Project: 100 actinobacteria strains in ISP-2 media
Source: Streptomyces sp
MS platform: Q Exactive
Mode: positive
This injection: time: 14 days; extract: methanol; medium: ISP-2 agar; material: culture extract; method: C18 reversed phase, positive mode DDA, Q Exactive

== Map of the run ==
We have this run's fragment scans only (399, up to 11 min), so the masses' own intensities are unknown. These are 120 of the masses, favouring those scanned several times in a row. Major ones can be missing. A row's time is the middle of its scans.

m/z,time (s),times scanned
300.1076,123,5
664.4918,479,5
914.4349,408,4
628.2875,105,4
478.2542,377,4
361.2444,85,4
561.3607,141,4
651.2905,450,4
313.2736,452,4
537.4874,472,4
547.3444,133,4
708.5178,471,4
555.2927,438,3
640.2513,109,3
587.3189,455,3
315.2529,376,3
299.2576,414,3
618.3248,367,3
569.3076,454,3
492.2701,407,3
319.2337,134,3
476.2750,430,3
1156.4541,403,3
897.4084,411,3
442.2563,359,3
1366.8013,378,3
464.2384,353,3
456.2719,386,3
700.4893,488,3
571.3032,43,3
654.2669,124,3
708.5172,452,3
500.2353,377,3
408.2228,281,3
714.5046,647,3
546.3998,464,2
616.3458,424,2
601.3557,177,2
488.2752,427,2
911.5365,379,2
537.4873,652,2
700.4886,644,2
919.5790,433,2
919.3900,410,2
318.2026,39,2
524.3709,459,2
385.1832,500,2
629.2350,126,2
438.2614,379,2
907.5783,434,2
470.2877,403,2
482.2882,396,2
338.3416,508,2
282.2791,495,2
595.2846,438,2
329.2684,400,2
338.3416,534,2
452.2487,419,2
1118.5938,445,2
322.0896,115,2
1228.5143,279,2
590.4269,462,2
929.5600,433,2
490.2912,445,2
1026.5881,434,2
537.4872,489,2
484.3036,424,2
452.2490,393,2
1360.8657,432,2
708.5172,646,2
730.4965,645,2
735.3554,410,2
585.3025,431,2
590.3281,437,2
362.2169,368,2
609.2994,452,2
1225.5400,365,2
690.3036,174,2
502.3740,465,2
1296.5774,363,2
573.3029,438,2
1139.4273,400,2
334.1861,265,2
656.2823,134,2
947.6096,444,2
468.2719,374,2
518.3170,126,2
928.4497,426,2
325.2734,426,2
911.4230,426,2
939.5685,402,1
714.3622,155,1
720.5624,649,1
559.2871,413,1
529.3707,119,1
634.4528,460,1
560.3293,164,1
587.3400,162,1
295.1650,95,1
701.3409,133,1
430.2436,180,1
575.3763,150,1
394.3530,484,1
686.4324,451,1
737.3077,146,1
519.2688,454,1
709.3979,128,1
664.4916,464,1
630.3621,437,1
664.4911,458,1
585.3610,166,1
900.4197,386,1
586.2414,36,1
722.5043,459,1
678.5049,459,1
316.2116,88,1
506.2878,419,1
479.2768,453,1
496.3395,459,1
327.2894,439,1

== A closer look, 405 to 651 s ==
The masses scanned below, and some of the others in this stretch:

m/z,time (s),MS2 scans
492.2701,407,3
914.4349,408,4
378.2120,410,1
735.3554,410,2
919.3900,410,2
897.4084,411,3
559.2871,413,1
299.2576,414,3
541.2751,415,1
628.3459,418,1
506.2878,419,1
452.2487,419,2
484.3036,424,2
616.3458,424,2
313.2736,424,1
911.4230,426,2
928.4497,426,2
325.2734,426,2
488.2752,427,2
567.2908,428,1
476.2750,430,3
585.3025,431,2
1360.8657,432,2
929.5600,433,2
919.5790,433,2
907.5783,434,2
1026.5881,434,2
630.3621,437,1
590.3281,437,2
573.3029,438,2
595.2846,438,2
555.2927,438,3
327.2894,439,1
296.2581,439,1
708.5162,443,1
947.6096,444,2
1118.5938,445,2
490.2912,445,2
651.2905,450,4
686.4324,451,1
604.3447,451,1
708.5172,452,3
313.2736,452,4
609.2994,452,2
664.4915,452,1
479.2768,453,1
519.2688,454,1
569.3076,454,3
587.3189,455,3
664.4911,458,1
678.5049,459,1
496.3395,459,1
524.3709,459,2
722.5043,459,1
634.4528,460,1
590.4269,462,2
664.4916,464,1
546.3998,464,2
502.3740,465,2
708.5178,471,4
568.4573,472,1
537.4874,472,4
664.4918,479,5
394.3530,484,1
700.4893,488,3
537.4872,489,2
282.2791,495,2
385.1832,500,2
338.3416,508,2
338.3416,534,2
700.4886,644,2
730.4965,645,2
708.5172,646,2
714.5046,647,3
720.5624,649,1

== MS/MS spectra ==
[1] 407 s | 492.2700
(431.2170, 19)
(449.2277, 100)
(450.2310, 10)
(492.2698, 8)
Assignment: A weak lead: LPE 16:0;O, C21H44NO8P, [M+Na]+.
Fragment ions: 431.2170 C19H37NaO7P+ (loss of C2H7NO); 449.2277 C19H39NaO8P+ (loss of C2H5N); 492.2698 C21H44NNaO8P+ precursor

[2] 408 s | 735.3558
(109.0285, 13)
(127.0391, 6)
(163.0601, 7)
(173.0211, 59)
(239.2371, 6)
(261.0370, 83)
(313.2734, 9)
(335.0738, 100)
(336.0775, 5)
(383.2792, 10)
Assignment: Tentatively LPIM1(16:0/0:0), CCCCCCCCCCCCCCCC(=O)OCC(O)COP(=O)(O)OC1C(O)C(O)C(O)C(O)C1OC1OC(CO)C(O)C(O)C1O or a related isomer (C31H59O17P, [M+H]+).
Fragment ions: 109.0285 C6H5O2+; 127.0391 C6H7O3+; 163.0601 C6H11O5+; 173.0211 C3H10O6P+; 239.2371 C16H31O+; 261.0370 C6H14O9P+; 313.2734 C19H37O3+; 335.0738 C9H20O11P+; 383.2792 C22H39O5+

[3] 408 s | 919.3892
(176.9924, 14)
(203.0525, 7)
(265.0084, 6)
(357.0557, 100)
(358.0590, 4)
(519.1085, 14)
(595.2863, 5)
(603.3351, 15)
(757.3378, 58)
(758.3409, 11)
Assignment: Best ion formula, uncertain: C37H69NaO22P+.
Fragment ions: 176.9924 C3H7NaO5P+; 203.0525 C6H12NaO6+; 265.0084 C6H11NaO8P+; 519.1085 C15H29NaO16P+; 595.2863 C25H49NaO12P+; 603.3351 C28H52NaO12+; 757.3378 C31H59NaO17P+
Chance of each structure for C37H69O22P [M+Na]+: LPIM2(16:0/0:0), CCCCCCCCCCCCCCCC(=O)OCC(O)COP(=O)(O)OC1C(OC2OC(CO)C(O)C(O)C2O)C(O)C(O)C(O)C1OC1OC(CO)C(O)C(O)C1O: 25%; other: 75%

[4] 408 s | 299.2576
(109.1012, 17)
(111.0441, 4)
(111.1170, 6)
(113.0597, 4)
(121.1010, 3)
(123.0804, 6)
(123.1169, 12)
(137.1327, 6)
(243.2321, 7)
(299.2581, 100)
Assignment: Composition C18H35O3+; not identified further.
Fragment ions: 109.1012 C8H13+; 111.0441 C6H7O2+; 111.1170 C8H15+; 113.0597 C6H9O2+; 121.1010 C9H13+; 123.0804 C8H11O+; 123.1169 C9H15+; 137.1327 C10H17+; 243.2321 C15H31O2+ (loss of C3H4O); 299.2581 C18H35O3+ precursor

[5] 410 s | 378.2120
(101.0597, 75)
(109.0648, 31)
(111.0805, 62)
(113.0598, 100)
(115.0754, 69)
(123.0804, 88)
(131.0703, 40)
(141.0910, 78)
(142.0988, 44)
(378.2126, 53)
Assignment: Best ion formula, uncertain: C17H32NO8+.
Fragment ions: 101.0597 C5H9O2+; 109.0648 C7H9O+; 111.0805 C7H11O+; 113.0598 C6H9O2+; 115.0754 C6H11O2+; 123.0804 C8H11O+; 131.0703 C6H11O3+; 141.0910 C8H13O2+; 378.2126 C17H32NO8+ precursor

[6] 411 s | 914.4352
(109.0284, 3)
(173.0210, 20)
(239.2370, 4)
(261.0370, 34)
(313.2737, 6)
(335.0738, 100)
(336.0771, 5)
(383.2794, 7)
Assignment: Best ion formula, uncertain: C37H73NO22P+.
Fragment ions: 173.0210 C3H10O6P+; 261.0370 C6H14O9P+; 313.2737 C19H37O3+; 335.0738 C9H20O11P+; 383.2794 C22H39O5+
Chance of each structure for C37H69O22P [M+NH4]+: LPIM2(16:0/0:0), CCCCCCCCCCCCCCCC(=O)OCC(O)COP(=O)(O)OC1C(OC2OC(CO)C(O)C(O)C2O)C(O)C(O)C(O)C1OC1OC(CO)C(O)C(O)C1O: 19%; other: 81%

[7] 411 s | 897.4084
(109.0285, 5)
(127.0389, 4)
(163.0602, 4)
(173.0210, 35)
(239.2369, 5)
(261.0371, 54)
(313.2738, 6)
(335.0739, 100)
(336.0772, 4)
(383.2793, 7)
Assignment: Best ion formula, uncertain: C37H70O22P+.
Fragment ions: 109.0285 C6H5O2+; 163.0602 C6H11O5+; 173.0210 C3H10O6P+; 239.2369 C16H31O+; 261.0371 C6H14O9P+; 313.2738 C19H37O3+; 335.0739 C9H20O11P+; 383.2793 C22H39O5+
Chance of each structure for C37H69O22P [M+H]+: LPIM2(16:0/0:0), CCCCCCCCCCCCCCCC(=O)OCC(O)COP(=O)(O)OC1C(OC2OC(CO)C(O)C(O)C2O)C(O)C(O)C(O)C1OC1OC(CO)C(O)C(O)C1O: 37%; other: 63%

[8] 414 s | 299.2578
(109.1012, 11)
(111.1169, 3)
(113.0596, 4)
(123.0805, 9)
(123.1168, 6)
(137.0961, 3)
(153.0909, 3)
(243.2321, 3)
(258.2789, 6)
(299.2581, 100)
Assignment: Composition C18H35O3+; not identified further.
Fragment ions: 109.1012 C8H13+; 111.1169 C8H15+; 113.0596 C6H9O2+; 123.0805 C8H11O+; 123.1168 C9H15+; 137.0961 C9H13O+; 153.0909 C9H13O2+; 243.2321 C15H31O2+ (loss of C3H4O); 299.2581 C18H35O3+ precursor

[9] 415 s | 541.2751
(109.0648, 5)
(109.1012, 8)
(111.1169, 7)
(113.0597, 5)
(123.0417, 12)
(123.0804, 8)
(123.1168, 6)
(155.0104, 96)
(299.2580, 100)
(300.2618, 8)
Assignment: Best ion formula, uncertain: C24H46O11P+. Another ion of the same compound would help confirm this.
Fragment ions: 109.0648 C7H9O+; 109.1012 C8H13+; 111.1169 C8H15+; 113.0597 C6H9O2+; 123.0804 C8H11O+; 123.1168 C9H15+; 155.0104 C3H8O5P+; 299.2580 C18H35O3+

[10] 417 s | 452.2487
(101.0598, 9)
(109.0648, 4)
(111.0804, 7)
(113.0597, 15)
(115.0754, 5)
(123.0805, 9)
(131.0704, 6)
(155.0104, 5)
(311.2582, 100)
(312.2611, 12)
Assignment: Formula candidates: C20H38NO10+ 0.61. If right, neutral C20H34O10, [M+NH4]+. If C20H38NO10+: fragments: 311.2582 C19H35O3+, 131.0704 C6H11O3+, 123.0805 C8H11O+, 115.0754 C6H11O2+, 113.0597 C6H9O2+, 111.0804 C7H11O+, 101.0598 C5H9O2+. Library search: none.

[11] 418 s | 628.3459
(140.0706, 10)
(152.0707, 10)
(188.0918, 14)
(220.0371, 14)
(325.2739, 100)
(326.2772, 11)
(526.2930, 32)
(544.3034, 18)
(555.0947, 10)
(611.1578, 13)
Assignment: C28H55NO12P+; most likely C28H54NO12P as [M+H]+. No structure assigned. Class: Glycerophospholipids.
Fragment ions: 140.0706 C7H10NO2+; 152.0707 C8H10NO2+; 188.0918 C8H14NO4+; 220.0371 C7H11NO5P+; 325.2739 C20H37O3+; 526.2930 C27H45NO7P+; 544.3034 C27H47NO8P+

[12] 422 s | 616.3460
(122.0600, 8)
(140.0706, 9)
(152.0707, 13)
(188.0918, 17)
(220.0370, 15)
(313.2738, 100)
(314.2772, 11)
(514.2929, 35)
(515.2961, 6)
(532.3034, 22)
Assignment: C27H55NO12P+; most likely C27H54NO12P as [M+H]+. No structure assigned. Class: Glycerophospholipids.
Fragment ions: 122.0600 C7H8NO+; 140.0706 C7H10NO2+; 152.0707 C8H10NO2+; 188.0918 C8H14NO4+; 220.0370 C7H11NO5P+; 313.2738 C19H37O3+; 514.2929 C26H45NO7P+; 532.3034 C26H47NO8P+
Chance of each structure for C27H54NO12P [M+H]+: CCCCCCCCCCCCCCCC(=O)OCC(O)COP(=O)(O)OCCNCC1(O)OCC(O)C(O)C1O: 41%; CCCCCCCCCCCCCCCC(=O)OC(CO)COP(=O)(O)OCCNCC1(O)OCC(O)C(O)C1O: 13%; other: 46%

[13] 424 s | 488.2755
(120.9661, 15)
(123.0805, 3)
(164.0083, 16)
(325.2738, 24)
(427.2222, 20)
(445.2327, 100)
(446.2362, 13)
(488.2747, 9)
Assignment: C22H44NNaO7P+; most likely C22H44NO7P as [M+Na]+. No structure assigned.
Fragment ions: 164.0083 C2H8NNaO4P+; 325.2738 C20H37O3+; 427.2222 C20H37NaO6P+ (loss of C2H7NO); 445.2327 C20H39NaO7P+ (loss of C2H5N); 488.2747 C22H44NNaO7P+ precursor

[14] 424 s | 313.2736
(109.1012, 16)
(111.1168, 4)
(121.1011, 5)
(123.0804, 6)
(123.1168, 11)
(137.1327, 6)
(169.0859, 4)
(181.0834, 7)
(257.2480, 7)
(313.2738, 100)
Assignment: Composition C19H37O3+; not identified further.
Fragment ions: 109.1012 C8H13+; 111.1168 C8H15+; 121.1011 C9H13+; 123.0804 C8H11O+; 123.1168 C9H15+; 137.1327 C10H17+; 257.2480 C16H33O2+ (loss of C3H4O); 313.2738 C19H37O3+ precursor

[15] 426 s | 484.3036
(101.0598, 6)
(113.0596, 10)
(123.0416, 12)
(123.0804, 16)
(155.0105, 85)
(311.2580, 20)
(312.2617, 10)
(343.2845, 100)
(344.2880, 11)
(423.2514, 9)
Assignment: Composition C22H47NO8P+; not identified further. Class: Glycerophospholipids.
Fragment ions: 101.0598 C5H9O2+; 113.0596 C6H9O2+; 123.0804 C8H11O+; 155.0105 C3H8O5P+; 311.2580 C19H35O3+; 343.2845 C20H39O4+; 423.2514 C20H40O7P+ (loss of C2H7NO)

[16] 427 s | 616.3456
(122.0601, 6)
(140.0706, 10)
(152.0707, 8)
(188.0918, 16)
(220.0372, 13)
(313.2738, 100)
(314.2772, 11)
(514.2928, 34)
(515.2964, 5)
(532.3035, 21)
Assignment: C27H55NO12P+; most likely C27H54NO12P as [M+H]+. No structure assigned.
Fragment ions: 122.0601 C7H8NO+; 140.0706 C7H10NO2+; 152.0707 C8H10NO2+; 188.0918 C8H14NO4+; 220.0372 C7H11NO5P+; 313.2738 C19H37O3+; 514.2928 C26H45NO7P+; 532.3035 C26H47NO8P+
Chance of each structure for C27H54NO12P [M+H]+: CCCCCCCCCCCCCCCC(=O)OCC(O)COP(=O)(O)OCCNCC1(O)OCC(O)C(O)C1O: 41%; CCCCCCCCCCCCCCCC(=O)OC(CO)COP(=O)(O)OCCNCC1(O)OCC(O)C(O)C1O: 13%; other: 46%

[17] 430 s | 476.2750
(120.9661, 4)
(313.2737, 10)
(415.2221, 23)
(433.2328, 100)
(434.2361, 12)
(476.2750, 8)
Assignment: LPE 16:0, C21H44NO7P, [M+Na]+ (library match). The spectrum gives chain length, not branching or attachment site.
Fragment ions: 313.2737 C19H37O3+; 415.2221 C19H37NaO6P+ (loss of C2H7NO); 433.2328 C19H39NaO7P+ (loss of C2H5N); 476.2750 C21H44NNaO7P+ precursor

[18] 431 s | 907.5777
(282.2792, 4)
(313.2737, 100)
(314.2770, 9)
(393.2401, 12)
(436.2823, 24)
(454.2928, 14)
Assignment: Composition C42H89N2O14P2+; not identified further.
Fragment ions: 282.2792 C18H36NO+; 313.2737 C19H37O3+; 393.2401 C19H38O6P+; 436.2823 C21H43NO6P+; 454.2928 C21H45NO7P+

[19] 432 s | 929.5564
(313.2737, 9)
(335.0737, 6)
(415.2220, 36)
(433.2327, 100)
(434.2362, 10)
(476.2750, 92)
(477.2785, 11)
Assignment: Elutes with scan 17, and together they fit one molecule, C21H44NO7P, as [M+Na]+ there and [2M+Na]+ here. The ion is then C42H88N2NaO14P2+.
Fragment ions: 476.2750 C21H44NNaO7P+

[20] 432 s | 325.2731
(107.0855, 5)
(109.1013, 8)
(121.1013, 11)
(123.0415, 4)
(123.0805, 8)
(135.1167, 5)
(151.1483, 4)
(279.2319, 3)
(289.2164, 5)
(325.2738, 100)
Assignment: Composition C20H37O3+; not identified further.
Fragment ions: 107.0855 C8H11+; 109.1013 C8H13+; 121.1013 C9H13+; 123.0805 C8H11O+; 135.1167 C10H15+; 151.1483 C11H19+; 279.2319 C18H31O2+ (loss of C2H6O); 325.2738 C20H37O3+ precursor

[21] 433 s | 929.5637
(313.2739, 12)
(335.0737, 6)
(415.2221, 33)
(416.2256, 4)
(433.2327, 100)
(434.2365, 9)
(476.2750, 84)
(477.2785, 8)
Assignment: Comes out with scan 17, and the two masses fit one molecule, C21H44NO7P, as [M+Na]+ there and [2M+Na]+ here. So this ion is probably C42H88N2NaO14P2+.
Fragment ions: 476.2750 C21H44NNaO7P+

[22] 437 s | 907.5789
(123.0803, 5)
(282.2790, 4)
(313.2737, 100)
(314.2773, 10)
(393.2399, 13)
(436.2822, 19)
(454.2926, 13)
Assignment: Composition C42H89N2O14P2+; not identified further.
Fragment ions: 123.0803 C8H11O+; 282.2790 C18H36NO+; 313.2737 C19H37O3+; 436.2822 C21H43NO6P+; 454.2926 C21H45NO7P+

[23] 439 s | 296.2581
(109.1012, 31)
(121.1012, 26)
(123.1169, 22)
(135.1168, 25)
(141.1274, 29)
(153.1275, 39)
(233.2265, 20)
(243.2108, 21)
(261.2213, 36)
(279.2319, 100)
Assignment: Composition C18H34NO2+; not identified further.
Fragment ions: 109.1012 C8H13+; 121.1012 C9H13+; 123.1169 C9H15+; 135.1168 C10H15+; 141.1274 C9H17O+; 153.1275 C10H17O+; 233.2265 C17H29+ (loss of CH5NO2); 243.2108 C18H27+ (loss of 2 H2O + NH3); 261.2213 C18H29O+ (loss of H2O + NH3); 279.2319 C18H31O2+ (loss of NH3)

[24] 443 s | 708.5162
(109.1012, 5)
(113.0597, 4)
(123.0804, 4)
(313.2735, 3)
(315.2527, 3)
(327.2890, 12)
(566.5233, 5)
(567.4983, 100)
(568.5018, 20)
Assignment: Composition C37H75NO9P+; not identified further. Class: Glycerophospholipids.
Fragment ions: 109.1012 C8H13+; 123.0804 C8H11O+; 327.2890 C20H39O3+; 567.4983 C35H67O5+

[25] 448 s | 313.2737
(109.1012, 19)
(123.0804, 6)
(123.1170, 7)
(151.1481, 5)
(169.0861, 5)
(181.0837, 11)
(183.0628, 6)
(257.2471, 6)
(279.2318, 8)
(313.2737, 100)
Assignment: Composition C19H37O3+; not identified further.
Fragment ions: 109.1012 C8H13+; 123.0804 C8H11O+; 123.1170 C9H15+; 151.1481 C11H19+; 257.2471 C16H33O2+ (loss of C3H4O); 279.2318 C18H31O2+; 313.2737 C19H37O3+ precursor

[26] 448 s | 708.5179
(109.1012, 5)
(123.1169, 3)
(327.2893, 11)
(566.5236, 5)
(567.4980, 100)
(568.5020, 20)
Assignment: Composition C37H75NO9P+; not identified further.
Fragment ions: 109.1012 C8H13+; 327.2893 C20H39O3+; 567.4980 C35H67O5+

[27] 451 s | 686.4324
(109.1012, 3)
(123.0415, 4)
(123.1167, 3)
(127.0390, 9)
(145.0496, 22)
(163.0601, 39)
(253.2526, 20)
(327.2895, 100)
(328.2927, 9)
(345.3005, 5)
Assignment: Best ion formula, uncertain: C32H64NO14+.
Fragment ions: 127.0390 C6H7O3+; 145.0496 C6H9O4+; 163.0601 C6H11O5+; 253.2526 C17H33O+; 327.2895 C20H39O3+; 345.3005 C20H41O4+

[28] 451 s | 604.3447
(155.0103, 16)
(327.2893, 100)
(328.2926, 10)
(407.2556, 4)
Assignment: Likely the lipid LPI 17:0 (C26H51O12P, [M+NH4]+).
Fragment ions: 155.0103 C3H8O5P+; 327.2893 C20H39O3+; 407.2556 C20H40O6P+

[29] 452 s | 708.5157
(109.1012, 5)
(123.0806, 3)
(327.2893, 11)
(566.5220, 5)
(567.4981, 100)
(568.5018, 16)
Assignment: Composition C37H75NO9P+; not identified further.
Fragment ions: 109.1012 C8H13+; 327.2893 C20H39O3+; 567.4981 C35H67O5+

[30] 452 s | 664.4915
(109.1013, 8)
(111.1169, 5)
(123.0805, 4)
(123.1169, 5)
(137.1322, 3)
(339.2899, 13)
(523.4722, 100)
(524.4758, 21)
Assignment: [M+H]+ of PE 30:0, C35H70NO8P (rule-based lipid annotation).
Fragment ions: 109.1013 C8H13+; 111.1169 C8H15+; 123.0805 C8H11O+; 123.1169 C9H15+; 339.2899 C21H39O3+; 523.4722 C33H63O4+

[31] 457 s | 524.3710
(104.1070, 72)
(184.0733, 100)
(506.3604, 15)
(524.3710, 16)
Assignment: [M+H]+ of LPC 18:0, C26H54NO7P (rule-based lipid annotation). Branching and the place of the chain on the backbone are not determined.
Fragment ions: 104.1070 C5H14NO+; 184.0733 C5H15NO4P+; 506.3604 C26H53NO6P+ (loss of H2O); 524.3710 C26H55NO7P+ precursor

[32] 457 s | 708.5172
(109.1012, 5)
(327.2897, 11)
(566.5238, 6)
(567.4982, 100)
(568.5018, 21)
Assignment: Composition C37H75NO9P+; not identified further.
Fragment ions: 109.1012 C8H13+; 327.2897 C20H39O3+; 567.4982 C35H67O5+

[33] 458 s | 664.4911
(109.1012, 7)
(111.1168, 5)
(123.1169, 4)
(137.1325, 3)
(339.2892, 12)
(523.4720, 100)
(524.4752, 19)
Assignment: phosphatidylethanolamine; PE 30:0; C35H70NO8P; [M+H]+.
Fragment ions: 109.1012 C8H13+; 111.1168 C8H15+; 123.1169 C9H15+; 339.2892 C21H39O3+; 523.4720 C33H63O4+

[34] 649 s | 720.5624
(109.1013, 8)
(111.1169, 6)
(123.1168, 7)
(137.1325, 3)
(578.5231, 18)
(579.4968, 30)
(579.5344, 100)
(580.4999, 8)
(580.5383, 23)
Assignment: Small ions: 123.1168 C9H15+, 111.1169 C8H15+, 109.1013 C8H13+. No confident formula. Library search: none.

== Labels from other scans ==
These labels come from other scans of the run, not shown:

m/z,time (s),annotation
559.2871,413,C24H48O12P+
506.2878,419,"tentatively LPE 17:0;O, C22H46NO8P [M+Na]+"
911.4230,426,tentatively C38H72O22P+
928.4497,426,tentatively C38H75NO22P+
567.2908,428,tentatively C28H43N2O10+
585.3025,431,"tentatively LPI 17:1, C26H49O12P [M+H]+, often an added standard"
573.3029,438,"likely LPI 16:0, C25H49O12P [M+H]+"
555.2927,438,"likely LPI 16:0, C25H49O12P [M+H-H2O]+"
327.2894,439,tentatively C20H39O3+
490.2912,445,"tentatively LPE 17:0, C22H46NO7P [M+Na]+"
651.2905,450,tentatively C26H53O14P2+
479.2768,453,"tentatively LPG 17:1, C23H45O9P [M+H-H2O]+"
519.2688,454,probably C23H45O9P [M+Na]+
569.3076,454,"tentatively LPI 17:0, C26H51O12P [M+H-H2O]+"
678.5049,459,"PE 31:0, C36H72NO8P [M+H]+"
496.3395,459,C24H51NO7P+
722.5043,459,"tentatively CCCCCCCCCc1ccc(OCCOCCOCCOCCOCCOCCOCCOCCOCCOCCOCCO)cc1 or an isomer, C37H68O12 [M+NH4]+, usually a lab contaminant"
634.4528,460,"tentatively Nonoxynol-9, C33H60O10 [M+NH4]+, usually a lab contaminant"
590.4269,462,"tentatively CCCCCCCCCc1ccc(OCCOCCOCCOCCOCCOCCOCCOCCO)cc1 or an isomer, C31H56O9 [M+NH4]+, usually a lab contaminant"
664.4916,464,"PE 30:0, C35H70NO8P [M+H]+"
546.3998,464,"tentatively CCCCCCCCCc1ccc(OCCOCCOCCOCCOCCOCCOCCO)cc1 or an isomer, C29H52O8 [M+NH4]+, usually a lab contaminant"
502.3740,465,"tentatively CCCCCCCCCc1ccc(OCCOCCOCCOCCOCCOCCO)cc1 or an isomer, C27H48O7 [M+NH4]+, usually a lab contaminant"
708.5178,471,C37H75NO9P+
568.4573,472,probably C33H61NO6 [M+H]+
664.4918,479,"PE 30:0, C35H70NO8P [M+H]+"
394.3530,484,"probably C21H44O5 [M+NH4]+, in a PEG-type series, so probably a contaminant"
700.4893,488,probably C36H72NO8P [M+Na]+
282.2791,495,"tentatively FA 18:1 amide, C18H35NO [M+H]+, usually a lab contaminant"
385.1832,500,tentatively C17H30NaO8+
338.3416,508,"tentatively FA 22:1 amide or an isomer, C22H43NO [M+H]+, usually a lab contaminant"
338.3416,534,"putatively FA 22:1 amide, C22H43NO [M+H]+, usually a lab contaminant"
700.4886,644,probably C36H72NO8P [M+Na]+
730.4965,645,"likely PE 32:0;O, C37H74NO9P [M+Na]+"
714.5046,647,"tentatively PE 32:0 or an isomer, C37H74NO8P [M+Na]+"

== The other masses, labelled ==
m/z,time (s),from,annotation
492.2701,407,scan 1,"tentatively LPE 16:0;O, C21H44NO8P [M+Na]+"
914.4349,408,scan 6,tentatively C37H73NO22P+
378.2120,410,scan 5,tentatively C17H32NO8+
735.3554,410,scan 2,"tentatively LPIM1(16:0/0:0) or an isomer, C31H59O17P [M+H]+"
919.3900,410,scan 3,tentatively C37H69NaO22P+
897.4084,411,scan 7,tentatively C37H70O22P+
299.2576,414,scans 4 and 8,C18H35O3+
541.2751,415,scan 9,tentatively C24H46O11P+
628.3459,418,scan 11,probably C28H54NO12P [M+H]+
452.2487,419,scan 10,unknown
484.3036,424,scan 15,C22H47NO8P+
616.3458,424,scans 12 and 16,probably C27H54NO12P [M+H]+
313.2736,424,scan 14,C19H37O3+
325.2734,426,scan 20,C20H37O3+
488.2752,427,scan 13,probably C22H44NO7P [M+Na]+
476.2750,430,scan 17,"putatively LPE 16:0, C21H44NO7P [M+Na]+"
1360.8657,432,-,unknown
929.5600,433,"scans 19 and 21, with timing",probably [2M+Na]+ of the molecule that gives 476.2750 (putatively LPE 16:0)
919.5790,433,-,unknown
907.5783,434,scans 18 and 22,C42H89N2O14P2+
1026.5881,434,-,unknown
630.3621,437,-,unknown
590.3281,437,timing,probably [M+NH4]+ of the molecule that gives 573.3029 (likely LPI 16:0)
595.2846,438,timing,probably [M+Na]+ of the molecule that gives 573.3029 (likely LPI 16:0)
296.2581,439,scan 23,C18H34NO2+
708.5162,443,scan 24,C37H75NO9P+
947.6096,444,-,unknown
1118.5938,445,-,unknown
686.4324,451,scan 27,tentatively C32H64NO14+
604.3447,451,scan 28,"likely LPI 17:0, C26H51O12P [M+NH4]+"
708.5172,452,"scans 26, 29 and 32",C37H75NO9P+
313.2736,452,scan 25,C19H37O3+
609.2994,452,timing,probably [M+Na]+ of the molecule that gives 604.3447 (likely LPI 17:0)
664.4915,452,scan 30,"PE 30:0, C35H70NO8P [M+H]+"
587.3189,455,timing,probably [M+H]+ of the molecule that gives 604.3447 (likely LPI 17:0)
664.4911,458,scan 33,"PE 30:0, C35H70NO8P [M+H]+"
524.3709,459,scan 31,"LPC 18:0, C26H54NO7P [M+H]+"
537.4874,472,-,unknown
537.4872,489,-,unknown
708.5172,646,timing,probably [M+H]+ of the molecule that gives 730.4965 (likely PE 32:0;O)
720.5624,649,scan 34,unknown

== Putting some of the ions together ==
- At 430 s, 2 masses probably come from one molecule, putatively LPE 16:0 (C21H44NO7P): 476.2750 [M+Na]+ and 929.5600 [2M+Na]+.
- At 438 s, 3 masses probably come from one molecule, likely LPI 16:0 (C25H49O12P): 573.3029 [M+H]+, 595.2846 [M+Na]+ and 590.3281 [M+NH4]+.
- At 451 s, 3 masses probably come from one molecule, likely LPI 17:0 (C26H51O12P): 604.3447 [M+NH4]+, 587.3189 [M+H]+ and 609.2994 [M+Na]+.
- At 645 s, 2 masses probably come from one molecule, likely PE 32:0;O (C37H74NO9P): 730.4965 [M+Na]+ and 708.5172 [M+H]+.